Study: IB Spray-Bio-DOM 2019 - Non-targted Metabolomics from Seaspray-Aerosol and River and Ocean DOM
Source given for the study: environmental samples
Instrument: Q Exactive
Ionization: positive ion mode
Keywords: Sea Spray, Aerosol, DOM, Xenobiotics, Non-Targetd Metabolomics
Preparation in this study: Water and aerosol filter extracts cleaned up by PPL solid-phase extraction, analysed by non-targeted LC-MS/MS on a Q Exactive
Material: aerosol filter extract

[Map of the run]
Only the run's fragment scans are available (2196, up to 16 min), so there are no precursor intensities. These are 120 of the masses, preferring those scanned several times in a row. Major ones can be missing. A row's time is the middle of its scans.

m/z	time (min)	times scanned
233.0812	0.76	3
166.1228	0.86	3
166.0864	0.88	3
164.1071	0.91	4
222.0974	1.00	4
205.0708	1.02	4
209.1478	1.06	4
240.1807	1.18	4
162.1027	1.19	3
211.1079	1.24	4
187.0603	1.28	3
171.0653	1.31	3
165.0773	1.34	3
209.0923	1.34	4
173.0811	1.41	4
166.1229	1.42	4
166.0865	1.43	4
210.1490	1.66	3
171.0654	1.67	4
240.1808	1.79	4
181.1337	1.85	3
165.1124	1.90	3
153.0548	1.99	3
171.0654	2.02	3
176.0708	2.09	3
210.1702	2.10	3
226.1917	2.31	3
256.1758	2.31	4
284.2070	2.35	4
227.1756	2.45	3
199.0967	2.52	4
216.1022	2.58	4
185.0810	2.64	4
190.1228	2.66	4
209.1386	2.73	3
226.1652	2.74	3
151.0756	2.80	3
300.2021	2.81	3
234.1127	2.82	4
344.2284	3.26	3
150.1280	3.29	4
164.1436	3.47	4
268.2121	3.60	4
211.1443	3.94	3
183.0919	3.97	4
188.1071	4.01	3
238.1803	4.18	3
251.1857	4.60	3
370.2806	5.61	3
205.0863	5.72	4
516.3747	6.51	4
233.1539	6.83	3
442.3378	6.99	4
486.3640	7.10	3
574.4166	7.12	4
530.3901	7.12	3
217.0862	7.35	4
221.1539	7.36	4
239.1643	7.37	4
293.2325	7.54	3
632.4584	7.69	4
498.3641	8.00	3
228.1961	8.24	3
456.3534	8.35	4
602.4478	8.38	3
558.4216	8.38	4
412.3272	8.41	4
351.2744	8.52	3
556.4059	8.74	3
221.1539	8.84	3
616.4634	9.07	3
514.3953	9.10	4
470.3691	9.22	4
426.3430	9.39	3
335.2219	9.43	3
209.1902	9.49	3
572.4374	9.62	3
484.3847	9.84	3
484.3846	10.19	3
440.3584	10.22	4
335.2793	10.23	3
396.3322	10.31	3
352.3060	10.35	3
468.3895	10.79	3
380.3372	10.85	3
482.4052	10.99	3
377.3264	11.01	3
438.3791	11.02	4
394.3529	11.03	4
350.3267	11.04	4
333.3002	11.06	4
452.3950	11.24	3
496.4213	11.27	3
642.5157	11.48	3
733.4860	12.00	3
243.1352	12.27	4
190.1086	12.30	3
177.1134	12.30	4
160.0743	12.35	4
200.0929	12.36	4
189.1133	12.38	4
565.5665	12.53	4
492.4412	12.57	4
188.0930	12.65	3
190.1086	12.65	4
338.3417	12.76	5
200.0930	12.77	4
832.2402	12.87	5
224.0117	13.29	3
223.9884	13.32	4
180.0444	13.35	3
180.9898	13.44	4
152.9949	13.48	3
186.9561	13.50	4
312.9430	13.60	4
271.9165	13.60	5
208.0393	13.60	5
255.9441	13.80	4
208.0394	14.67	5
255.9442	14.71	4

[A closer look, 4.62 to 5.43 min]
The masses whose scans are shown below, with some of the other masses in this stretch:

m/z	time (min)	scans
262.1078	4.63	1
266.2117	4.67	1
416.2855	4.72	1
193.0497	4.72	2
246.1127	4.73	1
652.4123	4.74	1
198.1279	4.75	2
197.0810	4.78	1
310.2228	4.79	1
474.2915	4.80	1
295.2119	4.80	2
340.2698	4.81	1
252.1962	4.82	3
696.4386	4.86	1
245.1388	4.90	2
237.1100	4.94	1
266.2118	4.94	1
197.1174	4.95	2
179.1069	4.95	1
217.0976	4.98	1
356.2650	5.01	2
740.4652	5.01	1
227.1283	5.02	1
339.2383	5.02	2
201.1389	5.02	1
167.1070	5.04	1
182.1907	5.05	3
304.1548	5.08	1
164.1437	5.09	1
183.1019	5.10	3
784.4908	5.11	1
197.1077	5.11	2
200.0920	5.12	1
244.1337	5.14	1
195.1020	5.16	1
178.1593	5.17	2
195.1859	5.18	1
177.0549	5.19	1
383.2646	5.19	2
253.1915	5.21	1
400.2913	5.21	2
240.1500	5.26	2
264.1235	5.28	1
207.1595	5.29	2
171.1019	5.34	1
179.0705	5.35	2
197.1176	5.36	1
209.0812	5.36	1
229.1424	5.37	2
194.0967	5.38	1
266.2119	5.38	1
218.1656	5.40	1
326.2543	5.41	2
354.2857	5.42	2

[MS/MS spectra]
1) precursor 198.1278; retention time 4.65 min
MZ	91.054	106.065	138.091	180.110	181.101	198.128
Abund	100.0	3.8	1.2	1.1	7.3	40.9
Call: The ion is C14H16N+. Confidence 1.00. Class: Benzene and substituted derivatives.
Peaks: 91.054 C7H7+; 181.101 C14H13+ (NH3 lost); 198.128 C14H16N+ (precursor)

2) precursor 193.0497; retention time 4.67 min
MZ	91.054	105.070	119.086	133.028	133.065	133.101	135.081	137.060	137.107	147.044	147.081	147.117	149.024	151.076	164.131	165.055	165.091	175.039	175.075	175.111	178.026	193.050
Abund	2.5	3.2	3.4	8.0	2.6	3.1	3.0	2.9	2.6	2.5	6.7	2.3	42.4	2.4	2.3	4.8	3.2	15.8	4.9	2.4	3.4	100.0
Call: The ion is C10H9O4+. Confidence 0.93.
Peaks: 91.054 C7H7+; 105.070 C8H9+ (C2O4 lost); 133.028 C8H5O2+ (C2H4O2 lost); 137.060 C8H9O2+ (C2O2 lost); 147.044 C9H7O2+ (CH2O2 lost); 149.024 C8H5O3+ (C2H4O lost); 165.055 C9H9O3+ (CO lost); 175.039 C10H7O3+ (H2O lost); 193.050 C10H9O4+ (precursor)

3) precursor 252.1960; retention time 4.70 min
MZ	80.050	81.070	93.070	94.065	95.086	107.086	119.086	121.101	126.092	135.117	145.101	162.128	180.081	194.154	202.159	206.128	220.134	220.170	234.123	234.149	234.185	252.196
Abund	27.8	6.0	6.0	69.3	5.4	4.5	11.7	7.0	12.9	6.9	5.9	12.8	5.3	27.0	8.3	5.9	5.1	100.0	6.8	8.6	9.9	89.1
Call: The ion is C15H26NO2+. Confidence 0.99.
Peaks: 80.050 C5H6N+; 81.070 C6H9+; 93.070 C7H9+; 94.065 C6H8N+; 95.086 C7H11+; 107.086 C8H11+; 119.086 C9H11+; 121.101 C9H13+; 126.092 C7H12NO+; 135.117 C10H15+; 162.128 C11H16N+ (C4H10O2 lost); 194.154 C12H20NO+ (C3H6O lost); 202.159 C14H20N+; 220.170 C14H22NO+ (CH4O lost); 234.185 C15H24NO+ (H2O lost); 252.196 C15H26NO2+ (precursor)

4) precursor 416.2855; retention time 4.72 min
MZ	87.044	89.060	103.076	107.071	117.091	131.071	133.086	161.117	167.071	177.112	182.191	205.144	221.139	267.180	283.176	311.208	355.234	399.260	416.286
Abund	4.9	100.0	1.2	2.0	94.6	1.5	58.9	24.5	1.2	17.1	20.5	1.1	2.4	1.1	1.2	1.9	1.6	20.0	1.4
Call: The ion is C18H42NO9+. Confidence 1.00. Class: Organooxygen compounds.
Peaks: 87.044 C4H7O2+; 89.060 C4H9O2+; 117.091 C6H13O2+; 133.086 C6H13O3+; 161.117 C8H17O3+; 177.112 C8H17O4+; 182.191 C12H24N+; 399.260 C18H39O9+ (NH3 lost); 416.286 C18H42NO9+ (precursor)

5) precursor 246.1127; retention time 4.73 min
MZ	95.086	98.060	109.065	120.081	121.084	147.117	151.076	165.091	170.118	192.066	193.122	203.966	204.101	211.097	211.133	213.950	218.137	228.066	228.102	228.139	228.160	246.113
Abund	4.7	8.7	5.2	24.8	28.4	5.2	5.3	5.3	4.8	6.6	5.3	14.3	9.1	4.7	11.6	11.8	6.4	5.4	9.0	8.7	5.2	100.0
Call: Ion formula probably C14H16NO3+.

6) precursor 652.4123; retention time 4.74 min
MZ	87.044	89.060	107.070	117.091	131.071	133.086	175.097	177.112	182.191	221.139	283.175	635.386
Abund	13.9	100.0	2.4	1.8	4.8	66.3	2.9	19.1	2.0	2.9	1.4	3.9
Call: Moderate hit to HO-PEG14-OH, OCCOCCOCCOCCOCCOCCOCCOCCOCCOCCOCCOCCOCCOCCO; C28H58O15 as [M+NH4]+. The formula is firmer than the structure.
Peaks: 87.044 C4H7O2+; 89.060 C4H9O2+; 117.091 C6H13O2+; 131.071 C6H11O3+; 133.086 C6H13O3+; 175.097 C8H15O4+; 177.112 C8H17O4+; 221.139 C10H21O5+; 635.386 C28H59O15+ (NH3 lost)

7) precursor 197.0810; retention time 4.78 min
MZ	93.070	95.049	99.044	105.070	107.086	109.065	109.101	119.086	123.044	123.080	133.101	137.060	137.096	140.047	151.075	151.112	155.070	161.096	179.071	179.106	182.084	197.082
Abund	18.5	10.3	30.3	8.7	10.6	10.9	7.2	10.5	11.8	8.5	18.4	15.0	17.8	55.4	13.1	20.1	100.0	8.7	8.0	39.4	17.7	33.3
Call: Ion C10H13O4+, likely [M+H]+ of C10H12O4; structure open. Confidence 0.96.
Peaks: 93.070 C7H9+; 95.049 C6H7O+; 99.044 C5H7O2+ (C5H6O2 lost); 105.070 C8H9+ (C2H4O4 lost); 107.086 C8H11+ (C2H2O4 lost); 109.065 C7H9O+ (C3H4O3 lost); 109.101 C8H13+ (C2O4 lost); 119.086 C9H11+ (CH2O4 lost); 123.044 C7H7O2+ (C3H6O2 lost); 123.080 C8H11O+ (C2H2O3 lost); 137.060 C8H9O2+ (C2H4O2 lost); 140.047 C7H8O3+•; 151.075 C9H11O2+ (CH2O2 lost); 155.070 C8H11O3+ (C2H2O lost); 197.082 C10H13O4+ (precursor)
Candidates for C10H12O4 [M+H]+, with the chance of each: 3',5'-Dimethoxy-4'-hydroxyacetophenone, COc1cc(C(C)=O)cc(OC)c1O: 0.15; 1-(3-hydroxy-4,5-dimethoxyphenyl)ethanone, COc1cc(C(C)=O)cc(O)c1OC: 0.04; none of these: 0.81

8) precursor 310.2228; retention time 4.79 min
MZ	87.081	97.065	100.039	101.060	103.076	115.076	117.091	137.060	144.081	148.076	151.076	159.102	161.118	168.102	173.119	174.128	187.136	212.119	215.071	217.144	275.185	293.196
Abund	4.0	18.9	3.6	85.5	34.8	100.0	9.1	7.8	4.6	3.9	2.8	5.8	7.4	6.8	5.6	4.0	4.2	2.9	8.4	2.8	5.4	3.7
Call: Ion C14H32NO6+, likely [M+NH4]+ of C14H28O6; structure open. Confidence 0.94.
Peaks: 87.081 C5H11O+; 97.065 C6H9O+; 101.060 C5H9O2+; 103.076 C5H11O2+; 115.076 C6H11O2+; 117.091 C6H13O2+; 137.060 C8H9O2+; 159.102 C8H15O3+; 161.118 C8H17O3+; 168.102 C9H14NO2+; 275.185 C14H27O5+ (H2O + NH3 lost)

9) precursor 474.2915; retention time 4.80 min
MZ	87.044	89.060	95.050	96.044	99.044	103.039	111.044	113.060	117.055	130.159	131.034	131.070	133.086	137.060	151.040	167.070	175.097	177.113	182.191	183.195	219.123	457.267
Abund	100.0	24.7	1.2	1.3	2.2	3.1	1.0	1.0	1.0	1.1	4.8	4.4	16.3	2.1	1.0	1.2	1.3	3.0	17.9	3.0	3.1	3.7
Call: Ion C20H44NO11+, likely [M+NH4]+ of C20H40O11; structure open. Confidence 0.98. Class: Organooxygen compounds.
Peaks: 87.044 C4H7O2+; 89.060 C4H9O2+; 131.034 C5H7O4+; 131.070 C6H11O3+; 133.086 C6H13O3+; 182.191 C12H24N+
Candidates for C20H40O11 [M+NH4]+, with the chance of each: CC(=O)OCCOCCOCCOCCOCCOCCOCCOCCOCCO (in silico): 0.23; none of these: 0.77

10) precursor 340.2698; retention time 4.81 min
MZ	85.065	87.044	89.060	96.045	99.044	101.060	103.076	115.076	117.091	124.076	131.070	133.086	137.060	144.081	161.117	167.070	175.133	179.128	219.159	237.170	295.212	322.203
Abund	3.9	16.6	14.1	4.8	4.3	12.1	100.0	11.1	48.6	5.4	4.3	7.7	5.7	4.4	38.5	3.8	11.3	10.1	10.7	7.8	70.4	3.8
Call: Ion formula probably C16H38NO6+. Confidence 0.53.
Peaks: 87.044 C4H7O2+; 89.060 C4H9O2+; 99.044 C5H7O2+; 101.060 C5H9O2+; 103.076 C5H11O2+; 115.076 C6H11O2+; 117.091 C6H13O2+; 131.070 C6H11O3+; 133.086 C6H13O3+; 137.060 C8H9O2+; 161.117 C8H17O3+; 175.133 C9H19O3+; 179.128 C8H19O4+; 237.170 C11H25O5+; 295.212 C14H31O6+ (C2H7N lost)

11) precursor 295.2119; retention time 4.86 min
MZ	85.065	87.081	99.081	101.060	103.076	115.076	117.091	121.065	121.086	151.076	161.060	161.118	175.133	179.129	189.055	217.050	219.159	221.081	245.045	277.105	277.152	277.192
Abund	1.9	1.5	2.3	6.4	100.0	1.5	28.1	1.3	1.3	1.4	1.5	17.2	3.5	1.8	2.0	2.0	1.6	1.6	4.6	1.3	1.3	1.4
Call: Ion C14H31O6+, likely [M+H]+ of C14H30O6; structure open. Confidence 0.99. Class: Organooxygen compounds.
Peaks: 101.060 C5H9O2+; 103.076 C5H11O2+; 117.091 C6H13O2+; 161.118 C8H17O3+
Candidates for C14H30O6 [M+H]+, with the chance of each: CC(O)COC(C)COC(C)COC(C)COCCO (in silico): 0.14; CC(O)COCC(C)OCCOC(C)COCC(C)O: 0.03; none of these: 0.83

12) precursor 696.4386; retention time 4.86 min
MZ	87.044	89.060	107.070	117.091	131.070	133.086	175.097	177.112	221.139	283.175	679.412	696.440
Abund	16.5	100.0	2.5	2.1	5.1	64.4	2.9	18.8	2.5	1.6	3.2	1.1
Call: Likely HO-PEG15-OH, OCCOCCOCCOCCOCCOCCOCCOCCOCCOCCOCCOCCOCCOCCOCCO (C30H62O16, [M+NH4]+). Confidence 0.89. Class: Organooxygen compounds.
Peaks: 87.044 C4H7O2+; 89.060 C4H9O2+; 131.070 C6H11O3+; 133.086 C6H13O3+; 177.112 C8H17O4+; 696.440 C30H66NO16+ (precursor)
Candidates for C30H62O16 [M+NH4]+, with the chance of each: HO-PEG15-OH, OCCOCCOCCOCCOCCOCCOCCOCCOCCOCCOCCOCCOCCOCCOCCO: 0.89; none of these: 0.11

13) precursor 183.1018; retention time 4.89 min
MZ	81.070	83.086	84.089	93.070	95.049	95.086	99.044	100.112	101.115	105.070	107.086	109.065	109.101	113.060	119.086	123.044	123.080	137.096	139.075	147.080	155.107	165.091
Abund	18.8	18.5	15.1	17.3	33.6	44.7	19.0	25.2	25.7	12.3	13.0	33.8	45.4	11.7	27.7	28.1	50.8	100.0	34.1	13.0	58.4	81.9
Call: The ion is C10H15O3+. Confidence 1.00.
Peaks: 81.070 C6H9+; 83.086 C6H11+; 93.070 C7H9+ (C3H6O3 lost); 95.049 C6H7O+ (C4H8O2 lost); 95.086 C7H11+ (C3H4O3 lost); 99.044 C5H7O2+ (C5H8O lost); 105.070 C8H9+ (C2H6O3 lost); 107.086 C8H11+ (C2H4O3 lost); 109.065 C7H9O+ (C3H6O2 lost); 109.101 C8H13+ (C2H2O3 lost); 113.060 C6H9O2+ (C4H6O lost); 119.086 C9H11+ (CH2O2 + H2O lost); 123.044 C7H7O2+ (C3H8O lost); 123.080 C8H11O+ (C2H4O2 lost); 137.096 C9H13O+ (CH2O2 lost); 139.075 C8H11O2+ (C2H4O lost); 147.080 C10H11O+ (2 H2O lost); 155.107 C9H15O2+ (CO lost); 165.091 C10H13O2+ (H2O lost)

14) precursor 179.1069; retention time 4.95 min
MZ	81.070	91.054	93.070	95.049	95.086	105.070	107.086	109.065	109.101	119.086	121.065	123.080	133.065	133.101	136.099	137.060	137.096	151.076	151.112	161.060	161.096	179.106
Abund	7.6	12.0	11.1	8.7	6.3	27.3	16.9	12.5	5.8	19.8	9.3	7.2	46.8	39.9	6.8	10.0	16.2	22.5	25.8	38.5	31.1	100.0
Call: The ion is C11H15O2+. Confidence 1.00.
Peaks: 81.070 C6H9+ (C5H6O2 lost); 91.054 C7H7+ (C4H8O2 lost); 93.070 C7H9+ (C4H6O2 lost); 95.049 C6H7O+ (C5H8O lost); 95.086 C7H11+ (C4H4O2 lost); 105.070 C8H9+ (C3H6O2 lost); 107.086 C8H11+ (C3H4O2 lost); 109.065 C7H9O+ (C4H6O lost); 109.101 C8H13+ (C3H2O2 lost); 119.086 C9H11+ (C2H4O2 lost); 121.065 C8H9O+ (C3H6O lost); 123.080 C8H11O+ (C3H4O lost); 133.065 C9H9O+ (C2H6O lost); 133.101 C10H13+ (CH2O2 lost); 137.060 C8H9O2+ (C3H6 lost); 137.096 C9H13O+ (C2H2O lost); 151.076 C9H11O2+ (C2H4 lost); 151.112 C10H15O+ (CO lost); 161.096 C11H13O+ (H2O lost); 179.106 C11H15O2+ (precursor)

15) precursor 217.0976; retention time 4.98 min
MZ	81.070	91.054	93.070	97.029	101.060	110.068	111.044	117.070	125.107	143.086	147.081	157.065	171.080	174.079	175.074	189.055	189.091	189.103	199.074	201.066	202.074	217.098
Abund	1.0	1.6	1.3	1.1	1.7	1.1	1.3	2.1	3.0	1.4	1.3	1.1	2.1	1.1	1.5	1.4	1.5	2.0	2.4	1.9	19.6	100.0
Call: Ion formula probably C12H13N2O2+. Confidence 0.62.
Peaks: 81.070 C6H9+; 91.054 C7H7+; 93.070 C7H9+; 97.029 C5H5O2+; 101.060 C5H9O2+; 111.044 C6H7O2+; 117.070 C9H9+; 143.086 C11H11+ (CH2N2O2 lost); 147.081 C10H11O+ (C2H2N2O lost); 157.065 C11H9O+ (CH4N2O lost); 189.103 C11H13N2O+ (CO lost); 201.066 C11H9N2O2+ (CH4 lost); 202.074 C11H10N2O2+•; 217.098 C12H13N2O2+ (precursor)

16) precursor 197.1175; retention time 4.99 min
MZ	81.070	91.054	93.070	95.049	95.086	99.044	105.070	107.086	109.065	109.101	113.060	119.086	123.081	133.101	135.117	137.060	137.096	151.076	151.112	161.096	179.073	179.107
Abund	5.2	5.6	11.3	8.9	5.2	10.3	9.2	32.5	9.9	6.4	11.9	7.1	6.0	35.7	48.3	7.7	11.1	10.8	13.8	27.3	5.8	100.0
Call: C11H16O3, seen as [M+H]+. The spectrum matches Loliolide, CC1(C)CC(O)CC2(C)OC(=O)C=C12 (MSI level 2). Belongs to Benzofurans.
Peaks: 81.070 C6H9+; 91.054 C7H7+; 93.070 C7H9+; 95.049 C6H7O+; 95.086 C7H11+; 99.044 C5H7O2+ (C6H10O lost); 105.070 C8H9+ (C3H8O3 lost); 107.086 C8H11+ (C3H6O3 lost); 109.065 C7H9O+ (C4H8O2 lost); 109.101 C8H13+ (C3H4O3 lost); 113.060 C6H9O2+ (C5H8O lost); 119.086 C9H11+ (C2H6O3 lost); 123.081 C8H11O+ (C3H6O2 lost); 133.101 C10H13+ (CH2O2 + H2O lost); 135.117 C10H15+ (CH2O3 lost); 137.060 C8H9O2+ (C3H8O lost); 137.096 C9H13O+ (C2H4O2 lost); 151.076 C9H11O2+ (C2H6O lost); 151.112 C10H15O+ (CH2O2 lost); 161.096 C11H13O+ (2 H2O lost); 179.107 C11H15O2+ (H2O lost)

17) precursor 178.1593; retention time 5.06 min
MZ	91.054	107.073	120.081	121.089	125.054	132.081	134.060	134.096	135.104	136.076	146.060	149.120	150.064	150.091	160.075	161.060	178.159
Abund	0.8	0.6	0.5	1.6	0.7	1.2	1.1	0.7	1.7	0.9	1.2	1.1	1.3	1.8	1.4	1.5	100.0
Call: Ion formula probably C12H20N+. The call may need more than this one scan.

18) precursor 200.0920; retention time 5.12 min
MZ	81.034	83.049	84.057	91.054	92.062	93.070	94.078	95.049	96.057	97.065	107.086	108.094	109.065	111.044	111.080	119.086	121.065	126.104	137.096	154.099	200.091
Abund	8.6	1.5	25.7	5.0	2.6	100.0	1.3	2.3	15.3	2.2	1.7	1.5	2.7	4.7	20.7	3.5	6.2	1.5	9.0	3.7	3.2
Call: The ion is C9H14NO4+. Confidence 1.00.
Peaks: 81.034 C5H5O+; 91.054 C7H7+; 93.070 C7H9+; 111.044 C6H7O2+ (C3H7NO2 lost); 111.080 C7H11O+ (C2H3NO3 lost); 121.065 C8H9O+ (CH5NO3 lost); 200.091 C9H14NO4+ (precursor)

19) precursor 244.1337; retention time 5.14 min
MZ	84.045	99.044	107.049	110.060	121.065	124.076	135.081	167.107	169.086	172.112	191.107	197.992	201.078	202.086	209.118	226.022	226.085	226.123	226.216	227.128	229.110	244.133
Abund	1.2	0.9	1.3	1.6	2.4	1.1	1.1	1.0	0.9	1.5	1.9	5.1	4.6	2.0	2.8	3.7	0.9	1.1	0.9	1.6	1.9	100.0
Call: Ion formula probably C15H18NO2+. Confidence 0.53.
Peaks: 84.045 C4H6NO+; 99.044 C5H7O2+; 107.049 C7H7O+; 110.060 C6H8NO+; 121.065 C8H9O+; 124.076 C7H10NO+; 135.081 C9H11O+; 167.107 C10H15O2+ (C5H3N lost); 172.112 C12H14N+ (C3H4O2 lost); 191.107 C12H15O2+ (C3H3N lost); 201.078 C12H11NO2+•; 202.086 C12H12NO2+ (C3H6 lost); 226.123 C15H16NO+ (H2O lost); 229.110 C14H15NO2+•; 244.133 C15H18NO2+ (precursor)

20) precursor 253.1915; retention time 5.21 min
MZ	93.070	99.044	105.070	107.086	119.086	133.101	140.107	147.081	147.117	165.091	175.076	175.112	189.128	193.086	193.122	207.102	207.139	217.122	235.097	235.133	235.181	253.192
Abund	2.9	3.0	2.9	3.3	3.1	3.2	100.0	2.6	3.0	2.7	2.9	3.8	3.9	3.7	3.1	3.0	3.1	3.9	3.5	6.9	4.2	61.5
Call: Ion formula probably C14H25N2O2+. The call may need more than this one scan. Confidence 0.76.
Peaks: 140.107 C8H14NO+; 235.181 C14H23N2O+ (H2O lost); 253.192 C14H25N2O2+ (precursor)

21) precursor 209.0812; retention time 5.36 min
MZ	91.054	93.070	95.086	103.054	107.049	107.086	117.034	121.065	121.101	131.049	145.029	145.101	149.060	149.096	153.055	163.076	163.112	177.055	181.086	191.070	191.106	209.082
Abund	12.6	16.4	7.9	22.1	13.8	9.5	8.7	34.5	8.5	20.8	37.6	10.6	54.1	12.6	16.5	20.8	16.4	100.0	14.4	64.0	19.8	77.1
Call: The ion is C11H13O4+. Confidence 1.00.
Peaks: 91.054 C7H7+; 93.070 C7H9+; 95.086 C7H11+; 103.054 C8H7+; 107.049 C7H7O+; 107.086 C8H11+; 117.034 C8H5O+ (C3H8O3 lost); 121.065 C8H9O+ (C3H4O3 lost); 121.101 C9H13+ (C2O4 lost); 131.049 C9H7O+ (C2H6O3 lost); 145.029 C9H5O2+; 149.060 C9H9O2+ (C2H4O2 lost); 153.055 C8H9O3+ (C3H4O lost); 163.076 C10H11O2+ (CH2O2 lost); 177.055 C10H9O3+ (CH4O lost); 181.086 C10H13O3+ (CO lost); 191.070 C11H11O3+ (H2O lost); 209.082 C11H13O4+ (precursor)

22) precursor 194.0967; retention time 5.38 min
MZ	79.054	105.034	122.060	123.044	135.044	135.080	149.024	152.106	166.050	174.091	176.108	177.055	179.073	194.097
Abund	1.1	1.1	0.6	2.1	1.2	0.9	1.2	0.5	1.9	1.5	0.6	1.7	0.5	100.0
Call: Mass differences fit HF to 174.091.

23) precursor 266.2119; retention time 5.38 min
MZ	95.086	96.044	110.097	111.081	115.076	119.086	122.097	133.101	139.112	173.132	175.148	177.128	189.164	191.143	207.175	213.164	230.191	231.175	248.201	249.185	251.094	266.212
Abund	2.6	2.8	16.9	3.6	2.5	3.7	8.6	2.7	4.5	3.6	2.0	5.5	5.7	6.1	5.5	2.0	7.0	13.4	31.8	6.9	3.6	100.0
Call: The ion is C16H28NO2+. Confidence 0.99.
Peaks: 95.086 C7H11+; 96.044 C5H6NO+; 110.097 C7H12N+; 111.081 C7H11O+; 115.076 C6H11O2+; 119.086 C9H11+; 122.097 C8H12N+; 133.101 C10H13+; 139.112 C9H15O+; 173.132 C13H17+; 175.148 C13H19+ (C3H9NO2 lost); 177.128 C12H17O+ (C4H11NO lost); 189.164 C14H21+ (C2H7NO2 lost); 191.143 C13H19O+ (C3H9NO lost); 207.175 C14H23O+ (C2H5NO lost); 213.164 C16H21+ (2 H2O + NH3 lost); 230.191 C16H24N+ (2 H2O lost); 231.175 C16H23O+ (H2O + NH3 lost); 248.201 C16H26NO+ (H2O lost); 249.185 C16H25O2+ (NH3 lost); 266.212 C16H28NO2+ (precursor)

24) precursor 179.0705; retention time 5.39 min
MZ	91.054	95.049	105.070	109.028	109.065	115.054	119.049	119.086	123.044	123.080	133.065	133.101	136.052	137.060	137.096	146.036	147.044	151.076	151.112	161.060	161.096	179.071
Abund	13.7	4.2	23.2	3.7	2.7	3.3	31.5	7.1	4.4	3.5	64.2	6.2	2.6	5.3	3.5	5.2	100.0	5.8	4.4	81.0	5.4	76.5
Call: Coniferyl aldehyde, C10H10O3, [M+H]+, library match (level 2). SMILES COc1cc(C=CC=O)ccc1O A positional isomer or stereoisomer could give the same spectrum. Belongs to Benzenoids > Phenols.
Peaks: 91.054 C7H7+ benzyl/tropylium; 95.049 C6H7O+ (C4H4O2 lost); 105.070 C8H9+ (C2H2O3 lost); 115.054 C9H7+ (CH2O2 + H2O lost); 119.049 C8H7O+ (C2H4O2 lost); 123.044 C7H7O2+ (C3H4O lost); 133.065 C9H9O+ (CH2O2 lost); 137.060 C8H9O2+ (C2H2O lost); 147.044 C9H7O2+ coumaroyl acylium; 161.060 C10H9O2+ (H2O lost); 179.071 C10H11O3+ (precursor)

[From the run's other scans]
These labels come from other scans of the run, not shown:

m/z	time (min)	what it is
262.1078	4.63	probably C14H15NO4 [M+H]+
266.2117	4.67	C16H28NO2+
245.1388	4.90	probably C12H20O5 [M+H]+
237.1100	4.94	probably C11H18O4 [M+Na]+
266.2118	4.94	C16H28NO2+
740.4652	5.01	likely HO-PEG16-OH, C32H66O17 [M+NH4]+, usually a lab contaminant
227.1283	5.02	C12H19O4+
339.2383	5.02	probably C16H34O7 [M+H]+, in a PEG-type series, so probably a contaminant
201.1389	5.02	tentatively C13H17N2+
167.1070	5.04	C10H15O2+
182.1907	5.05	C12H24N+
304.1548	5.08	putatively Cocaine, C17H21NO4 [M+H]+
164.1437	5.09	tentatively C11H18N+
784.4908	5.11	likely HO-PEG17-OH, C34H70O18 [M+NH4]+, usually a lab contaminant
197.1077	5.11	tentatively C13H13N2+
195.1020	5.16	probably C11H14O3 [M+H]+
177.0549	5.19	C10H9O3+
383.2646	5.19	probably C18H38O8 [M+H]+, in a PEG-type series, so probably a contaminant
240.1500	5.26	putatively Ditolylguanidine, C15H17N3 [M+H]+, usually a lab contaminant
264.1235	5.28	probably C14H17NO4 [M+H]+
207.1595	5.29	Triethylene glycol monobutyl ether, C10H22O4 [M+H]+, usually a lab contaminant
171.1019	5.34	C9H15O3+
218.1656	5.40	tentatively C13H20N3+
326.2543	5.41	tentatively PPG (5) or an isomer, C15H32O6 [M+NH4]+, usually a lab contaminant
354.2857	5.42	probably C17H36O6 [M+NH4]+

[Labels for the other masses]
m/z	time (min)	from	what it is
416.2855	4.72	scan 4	C18H42NO9+, in a PEG-type series, so probably a contaminant
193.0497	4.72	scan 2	C10H9O4+
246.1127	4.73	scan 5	tentatively C14H16NO3+
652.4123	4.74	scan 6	tentatively HO-PEG14-OH or an isomer, C28H58O15 [M+NH4]+, usually a lab contaminant
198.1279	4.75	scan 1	C14H16N+
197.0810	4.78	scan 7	probably C10H12O4 [M+H]+
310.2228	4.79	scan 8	probably C14H28O6 [M+NH4]+
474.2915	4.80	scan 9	probably C20H40O11 [M+NH4]+
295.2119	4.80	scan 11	probably C14H30O6 [M+H]+, in a PEG-type series, so probably a contaminant
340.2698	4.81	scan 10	tentatively C16H38NO6+
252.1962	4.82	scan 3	C15H26NO2+
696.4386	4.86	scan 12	likely HO-PEG15-OH, C30H62O16 [M+NH4]+, usually a lab contaminant
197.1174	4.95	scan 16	putatively Loliolide, C11H16O3 [M+H]+
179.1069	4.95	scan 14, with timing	probably [M+H-H2O]+ of the molecule that gives 197.1174 (putatively Loliolide)
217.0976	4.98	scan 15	tentatively C12H13N2O2+
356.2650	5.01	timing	probably [M+NH4]+ of the molecule that gives 339.2383 (C16H34O7), in a PEG-type series, so probably a contaminant
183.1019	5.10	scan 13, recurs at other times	C10H15O3+ (perhaps background, or a peak's tail)
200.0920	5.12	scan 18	C9H14NO4+
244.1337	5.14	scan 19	tentatively C15H18NO2+
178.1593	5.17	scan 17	tentatively C12H20N+
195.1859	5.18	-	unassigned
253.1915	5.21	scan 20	tentatively C14H25N2O2+
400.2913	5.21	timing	probably [M+NH4]+ of the molecule that gives 383.2646 (C18H38O8), in a PEG-type series, so probably a contaminant
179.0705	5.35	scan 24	putatively Coniferyl aldehyde, C10H10O3 [M+H]+
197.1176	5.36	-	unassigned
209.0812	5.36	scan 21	C11H13O4+
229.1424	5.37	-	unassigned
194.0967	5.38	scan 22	unassigned
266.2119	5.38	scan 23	C16H28NO2+

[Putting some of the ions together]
- At 4.95 min, 2 masses probably come from one molecule, putatively Loliolide (C11H16O3): 197.1174 [M+H]+ and 179.1069 [M+H-H2O]+.
- At 5.02 min, 2 masses probably come from one molecule, C16H34O7, in a PEG-type series, so probably a contaminant: 339.2383 [M+H]+ and 356.2650 [M+NH4]+.
- At 5.19 min, 2 masses probably come from one molecule, C18H38O8, in a PEG-type series, so probably a contaminant: 383.2646 [M+H]+ and 400.2913 [M+NH4]+.